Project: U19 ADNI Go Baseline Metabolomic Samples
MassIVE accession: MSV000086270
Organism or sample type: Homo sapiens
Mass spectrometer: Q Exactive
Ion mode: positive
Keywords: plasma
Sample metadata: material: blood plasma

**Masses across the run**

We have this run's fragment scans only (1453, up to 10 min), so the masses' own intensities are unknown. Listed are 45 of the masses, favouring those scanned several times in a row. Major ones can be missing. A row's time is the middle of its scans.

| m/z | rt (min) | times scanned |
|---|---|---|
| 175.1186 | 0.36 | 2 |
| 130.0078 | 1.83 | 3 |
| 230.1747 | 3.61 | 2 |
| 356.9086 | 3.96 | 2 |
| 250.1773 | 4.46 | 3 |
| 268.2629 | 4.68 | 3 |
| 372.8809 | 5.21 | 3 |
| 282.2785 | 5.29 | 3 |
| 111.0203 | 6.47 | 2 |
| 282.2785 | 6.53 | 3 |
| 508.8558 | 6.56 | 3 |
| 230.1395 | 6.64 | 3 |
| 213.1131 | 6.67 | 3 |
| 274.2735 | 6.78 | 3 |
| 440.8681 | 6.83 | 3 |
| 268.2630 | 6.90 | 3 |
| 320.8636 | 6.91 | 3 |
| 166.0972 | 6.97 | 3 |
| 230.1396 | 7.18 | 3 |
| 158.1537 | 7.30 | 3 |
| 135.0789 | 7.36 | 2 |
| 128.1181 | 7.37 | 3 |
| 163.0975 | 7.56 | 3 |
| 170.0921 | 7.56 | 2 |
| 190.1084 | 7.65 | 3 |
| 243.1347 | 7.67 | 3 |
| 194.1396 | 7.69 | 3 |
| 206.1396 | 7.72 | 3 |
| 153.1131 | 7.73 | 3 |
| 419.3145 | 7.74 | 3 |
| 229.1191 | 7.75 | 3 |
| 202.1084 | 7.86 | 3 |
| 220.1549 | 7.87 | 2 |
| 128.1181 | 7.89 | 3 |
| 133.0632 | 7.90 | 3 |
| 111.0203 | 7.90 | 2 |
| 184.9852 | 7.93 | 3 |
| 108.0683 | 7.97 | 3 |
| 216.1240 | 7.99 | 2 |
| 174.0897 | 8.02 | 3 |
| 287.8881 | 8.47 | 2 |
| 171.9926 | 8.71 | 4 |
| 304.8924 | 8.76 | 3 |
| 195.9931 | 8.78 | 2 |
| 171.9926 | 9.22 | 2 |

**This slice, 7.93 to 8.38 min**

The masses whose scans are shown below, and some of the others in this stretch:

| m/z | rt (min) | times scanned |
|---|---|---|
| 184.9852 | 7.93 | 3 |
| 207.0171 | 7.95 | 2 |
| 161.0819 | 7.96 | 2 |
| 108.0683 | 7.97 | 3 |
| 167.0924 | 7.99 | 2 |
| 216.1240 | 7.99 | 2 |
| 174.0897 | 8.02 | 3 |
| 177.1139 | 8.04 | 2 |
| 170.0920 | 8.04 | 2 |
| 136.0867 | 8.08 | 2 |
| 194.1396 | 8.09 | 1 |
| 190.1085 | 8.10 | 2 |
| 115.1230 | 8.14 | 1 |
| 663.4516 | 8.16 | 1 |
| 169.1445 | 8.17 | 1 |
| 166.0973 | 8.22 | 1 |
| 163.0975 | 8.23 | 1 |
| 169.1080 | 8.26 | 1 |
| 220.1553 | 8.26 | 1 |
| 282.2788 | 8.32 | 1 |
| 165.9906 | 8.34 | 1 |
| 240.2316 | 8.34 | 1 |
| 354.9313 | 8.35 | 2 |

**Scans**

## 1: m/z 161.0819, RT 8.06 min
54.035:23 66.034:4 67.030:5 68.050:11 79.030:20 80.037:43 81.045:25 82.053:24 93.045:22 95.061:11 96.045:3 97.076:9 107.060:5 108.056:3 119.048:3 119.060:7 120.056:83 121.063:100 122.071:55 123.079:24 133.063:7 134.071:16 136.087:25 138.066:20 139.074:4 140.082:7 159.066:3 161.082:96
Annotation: Ion formula C8H9N4+; adduct and structure open.
Peak assignments: m/z 54.035 C3H4N+; m/z 67.030 C3H3N2+ loss of C5H6N2; m/z 68.050 C4H6N+ loss of C4H3N3; m/z 79.030 C4H3N2+ loss of C4H6N2; m/z 80.037 C4H4N2+•; m/z 81.045 C4H5N2+ loss of C4H4N2; m/z 93.045 C5H5N2+ loss of C3H4N2; m/z 95.061 C5H7N2+ loss of C3H2N2; m/z 107.060 C6H7N2+ loss of C2H2N2; m/z 119.060 C7H7N2+ loss of CH2N2; m/z 120.056 C6H6N3+ loss of C2H3N; m/z 121.063 C6H7N3+•; m/z 122.071 C6H8N3+ loss of C2HN; m/z 134.071 C7H8N3+ loss of HCN; m/z 161.082 precursor

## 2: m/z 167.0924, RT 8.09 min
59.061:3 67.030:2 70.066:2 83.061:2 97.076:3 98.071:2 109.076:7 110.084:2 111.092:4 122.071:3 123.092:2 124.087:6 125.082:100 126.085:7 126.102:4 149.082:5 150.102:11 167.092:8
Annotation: Ion formula C7H11N4O+; adduct and structure open.
Peak assignments: m/z 109.076 C6H9N2+ loss of CH2N2O; m/z 124.087 C6H10N3+ loss of HNCO; m/z 125.082 C5H9N4+ loss of C2H2O; m/z 149.082 C7H9N4+ loss of H2O; m/z 167.092 precursor

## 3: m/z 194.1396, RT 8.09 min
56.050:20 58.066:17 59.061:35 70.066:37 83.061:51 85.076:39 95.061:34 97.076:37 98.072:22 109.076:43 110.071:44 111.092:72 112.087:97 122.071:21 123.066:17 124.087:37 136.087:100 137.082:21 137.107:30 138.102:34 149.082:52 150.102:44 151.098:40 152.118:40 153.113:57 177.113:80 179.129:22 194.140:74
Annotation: Ion formula C9H16N5+; adduct and structure open.
Peak assignments: m/z 56.050 C3H6N+; m/z 58.066 C3H8N+; m/z 59.061 C2H7N2+; m/z 70.066 C4H8N+; m/z 83.061 C4H7N2+; m/z 85.076 C4H9N2+; m/z 95.061 C5H7N2+ loss of C4H9N3; m/z 97.076 C5H9N2+ loss of C4H7N3; m/z 98.072 C4H8N3+ loss of C5H8N2; m/z 109.076 C6H9N2+ loss of C3H7N3; m/z 110.071 C5H8N3+ loss of C4H8N2; m/z 111.092 C6H11N2+ loss of C3H5N3; m/z 112.087 C5H10N3+ loss of C4H6N2; m/z 122.071 C6H8N3+ loss of C3H8N2; m/z 123.066 C5H7N4+ loss of C4H9N; m/z 124.087 C6H10N3+ loss of C3H6N2; m/z 136.087 C7H10N3+ loss of C2H6N2; m/z 137.082 C6H9N4+ loss of C3H7N; m/z 137.107 C8H13N2+ loss of CH3N3; m/z 138.102 C7H12N3+ loss of C2H4N2; m/z 149.082 C7H9N4+ loss of C2H7N; m/z 150.102 C8H12N3+ loss of CH4N2; m/z 151.098 C7H11N4+ loss of C2H5N; m/z 152.118 C8H14N3+ loss of CH2N2; m/z 153.113 C7H13N4+ loss of C2H3N; m/z 194.140 precursor

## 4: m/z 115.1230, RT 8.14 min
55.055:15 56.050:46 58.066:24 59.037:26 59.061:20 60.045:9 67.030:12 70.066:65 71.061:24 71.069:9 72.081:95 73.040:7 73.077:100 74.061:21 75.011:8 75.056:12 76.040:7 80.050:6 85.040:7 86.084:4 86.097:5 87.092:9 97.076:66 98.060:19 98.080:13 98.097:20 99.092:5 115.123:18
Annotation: Likely formula C6H14N2 ([M+H]+, ion C6H15N2+).
Peak assignments: m/z 55.055 C4H7+ loss of C2H8N2; m/z 56.050 C3H6N+ loss of C3H9N; m/z 58.066 C3H8N+ loss of C3H7N; m/z 59.061 C2H7N2+ loss of C4H8; m/z 70.066 C4H8N+ loss of C2H7N; m/z 71.061 C3H7N2+ loss of C3H8; m/z 72.081 C4H10N+ loss of C2H5N; m/z 73.077 C3H9N2+ loss of C3H6; m/z 86.097 C5H12N+ loss of CH3N; m/z 87.092 C4H11N2+ loss of C2H4; m/z 98.097 C6H12N+ loss of NH3; m/z 99.092 C5H11N2+ loss of CH4; m/z 115.123 precursor

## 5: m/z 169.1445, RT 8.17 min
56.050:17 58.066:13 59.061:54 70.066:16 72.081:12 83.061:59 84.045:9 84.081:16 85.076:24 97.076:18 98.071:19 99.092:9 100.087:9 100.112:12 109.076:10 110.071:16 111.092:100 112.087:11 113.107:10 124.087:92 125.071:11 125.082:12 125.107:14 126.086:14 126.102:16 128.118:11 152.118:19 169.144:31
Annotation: Ion formula C8H17N4+; adduct and structure open.
Peak assignments: m/z 56.050 C3H6N+; m/z 58.066 C3H8N+; m/z 59.061 C2H7N2+; m/z 70.066 C4H8N+ loss of C4H9N3; m/z 72.081 C4H10N+ loss of C4H7N3; m/z 83.061 C4H7N2+ loss of C4H10N2; m/z 84.081 C5H10N+ loss of C3H7N3; m/z 85.076 C4H9N2+ loss of C4H8N2; m/z 97.076 C5H9N2+ loss of C3H8N2; m/z 98.071 C4H8N3+ loss of C4H9N; m/z 99.092 C5H11N2+ loss of C3H6N2; m/z 100.087 C4H10N3+ loss of C4H7N; m/z 100.112 C6H14N+ loss of C2H3N3; m/z 109.076 C6H9N2+ loss of C2H8N2; m/z 110.071 C5H8N3+ loss of C3H9N; m/z 111.092 C6H11N2+ loss of C2H6N2; m/z 112.087 C5H10N3+ loss of C3H7N; m/z 113.107 C6H13N2+ loss of C2H4N2; m/z 124.087 C6H10N3+ loss of C2H7N; m/z 125.082 C5H9N4+ loss of C3H8; m/z 125.107 C7H13N2+ loss of CH4N2; m/z 126.102 C6H12N3+ loss of C2H5N; m/z 128.118 C6H14N3+ loss of C2H3N; m/z 152.118 C8H14N3+ loss of NH3; m/z 169.144 precursor

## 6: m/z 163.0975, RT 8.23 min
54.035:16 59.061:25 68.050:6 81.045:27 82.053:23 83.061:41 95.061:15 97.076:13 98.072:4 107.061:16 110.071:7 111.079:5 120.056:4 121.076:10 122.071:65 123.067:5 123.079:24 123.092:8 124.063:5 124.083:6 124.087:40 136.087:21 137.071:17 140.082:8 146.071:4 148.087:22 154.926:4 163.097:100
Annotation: Ion formula C8H11N4+; adduct and structure open.
Peak assignments: m/z 54.035 C3H4N+; m/z 59.061 C2H7N2+; m/z 68.050 C4H6N+ loss of C4H5N3; m/z 81.045 C4H5N2+ loss of C4H6N2; m/z 83.061 C4H7N2+ loss of C4H4N2; m/z 95.061 C5H7N2+ loss of C3H4N2; m/z 97.076 C5H9N2+ loss of C3H2N2; m/z 98.072 C4H8N3+ loss of C4H3N; m/z 107.061 C6H7N2+ loss of C2H4N2; m/z 110.071 C5H8N3+ loss of C3H3N; m/z 120.056 C6H6N3+ loss of C2H5N; m/z 121.076 C7H9N2+ loss of CH2N2; m/z 122.071 C6H8N3+ loss of C2H3N; m/z 123.067 C5H7N4+ loss of C3H4; m/z 123.079 C6H9N3+•; m/z 123.092 C7H11N2+ loss of CN2; m/z 124.087 C6H10N3+ loss of C2HN; m/z 136.087 C7H10N3+ loss of HCN; m/z 146.071 C8H8N3+ loss of NH3; m/z 163.097 precursor

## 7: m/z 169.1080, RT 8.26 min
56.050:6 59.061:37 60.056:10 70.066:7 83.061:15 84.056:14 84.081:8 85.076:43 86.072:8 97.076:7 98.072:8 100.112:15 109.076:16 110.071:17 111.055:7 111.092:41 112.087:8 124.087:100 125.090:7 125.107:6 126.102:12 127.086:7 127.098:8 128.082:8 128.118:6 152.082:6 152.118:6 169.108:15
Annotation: Ion formula C7H13N4O+; adduct and structure open.
Peak assignments: m/z 56.050 C3H6N+; m/z 59.061 C2H7N2+; m/z 70.066 C4H8N+ loss of C3H5N3O; m/z 83.061 C4H7N2+ loss of C3H6N2O; m/z 84.056 C3H6N3+ loss of C4H7NO; m/z 84.081 C5H10N+ loss of C2H3N3O; m/z 85.076 C4H9N2+ loss of C3H4N2O; m/z 86.072 C3H8N3+ loss of C4H5NO; m/z 97.076 C5H9N2+ loss of C2H4N2O; m/z 98.072 C4H8N3+ loss of C3H5NO; m/z 109.076 C6H9N2+ loss of CH4N2O; m/z 110.071 C5H8N3+ loss of C2H5NO; m/z 111.055 C5H7N2O+ loss of C2H6N2; m/z 111.092 C6H11N2+ loss of CH2N2O; m/z 112.087 C5H10N3+ loss of C2H3NO; m/z 124.087 C6H10N3+ loss of CH3NO; m/z 126.102 C6H12N3+ loss of HNCO; m/z 127.086 C6H11N2O+ loss of CH2N2; m/z 127.098 C5H11N4+ loss of C2H2O; m/z 128.082 C5H10N3O+ loss of C2H3N; m/z 152.082 C7H10N3O+ loss of NH3; m/z 169.108 precursor

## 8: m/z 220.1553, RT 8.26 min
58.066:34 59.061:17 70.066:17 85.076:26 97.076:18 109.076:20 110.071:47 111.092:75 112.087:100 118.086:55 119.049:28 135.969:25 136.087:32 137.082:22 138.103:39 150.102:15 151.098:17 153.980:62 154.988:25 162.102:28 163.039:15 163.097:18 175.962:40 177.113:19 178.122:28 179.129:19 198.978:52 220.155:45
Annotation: Ion formula C11H18N5+; adduct and structure open. This ion alone may not settle the call.
Peak assignments: m/z 58.066 C3H8N+; m/z 59.061 C2H7N2+; m/z 70.066 C4H8N+; m/z 85.076 C4H9N2+; m/z 97.076 C5H9N2+; m/z 109.076 C6H9N2+; m/z 110.071 C5H8N3+; m/z 111.092 C6H11N2+; m/z 112.087 C5H10N3+; m/z 136.087 C7H10N3+ loss of C4H8N2; m/z 137.082 C6H9N4+ loss of C5H9N; m/z 138.103 C7H12N3+ loss of C4H6N2; m/z 150.102 C8H12N3+ loss of C3H6N2; m/z 151.098 C7H11N4+ loss of C4H7N; m/z 162.102 C9H12N3+ loss of C2H6N2; m/z 163.097 C8H11N4+ loss of C3H7N; m/z 179.129 C9H15N4+ loss of C2H3N; m/z 220.155 precursor

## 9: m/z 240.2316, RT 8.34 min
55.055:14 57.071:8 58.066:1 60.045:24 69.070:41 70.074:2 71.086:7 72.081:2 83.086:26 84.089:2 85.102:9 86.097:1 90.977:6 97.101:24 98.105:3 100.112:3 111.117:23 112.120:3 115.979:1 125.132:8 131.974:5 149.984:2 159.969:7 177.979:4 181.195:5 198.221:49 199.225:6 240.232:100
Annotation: Ion formula C15H30NO+; adduct and structure open.
Peak assignments: m/z 55.055 C4H7+; m/z 57.071 C4H9+; m/z 60.045 C2H6NO+; m/z 69.070 C5H9+; m/z 71.086 C5H11+; m/z 83.086 C6H11+; m/z 85.102 C6H13+; m/z 97.101 C7H13+; m/z 100.112 C6H14N+; m/z 111.117 C8H15+; m/z 125.132 C9H17+; m/z 181.195 C13H25+ loss of C2H5NO; m/z 198.221 C13H28N+ loss of C2H2O; m/z 240.232 precursor

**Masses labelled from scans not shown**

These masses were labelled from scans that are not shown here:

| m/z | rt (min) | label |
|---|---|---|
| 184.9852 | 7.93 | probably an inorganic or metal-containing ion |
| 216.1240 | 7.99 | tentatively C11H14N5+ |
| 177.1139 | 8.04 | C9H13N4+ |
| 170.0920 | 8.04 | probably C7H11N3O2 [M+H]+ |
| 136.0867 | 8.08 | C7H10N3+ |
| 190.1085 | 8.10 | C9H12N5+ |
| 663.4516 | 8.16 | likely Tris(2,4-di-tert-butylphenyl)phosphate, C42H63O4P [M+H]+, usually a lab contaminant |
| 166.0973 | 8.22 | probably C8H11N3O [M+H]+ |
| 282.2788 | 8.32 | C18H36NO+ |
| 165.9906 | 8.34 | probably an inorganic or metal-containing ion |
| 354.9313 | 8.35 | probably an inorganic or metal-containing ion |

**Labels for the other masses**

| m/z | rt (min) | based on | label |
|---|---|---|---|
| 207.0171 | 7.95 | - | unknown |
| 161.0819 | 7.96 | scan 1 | C8H9N4+ |
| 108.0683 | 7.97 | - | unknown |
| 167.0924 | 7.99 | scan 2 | C7H11N4O+ |
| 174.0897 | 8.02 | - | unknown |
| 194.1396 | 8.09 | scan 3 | C9H16N5+ |
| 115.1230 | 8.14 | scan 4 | probably C6H14N2 [M+H]+ |
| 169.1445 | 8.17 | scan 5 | C8H17N4+ |
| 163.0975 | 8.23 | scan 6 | C8H11N4+ |
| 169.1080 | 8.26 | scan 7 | C7H13N4O+ |
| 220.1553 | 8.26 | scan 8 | probably C11H18N5+ |
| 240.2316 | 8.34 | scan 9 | C15H30NO+ |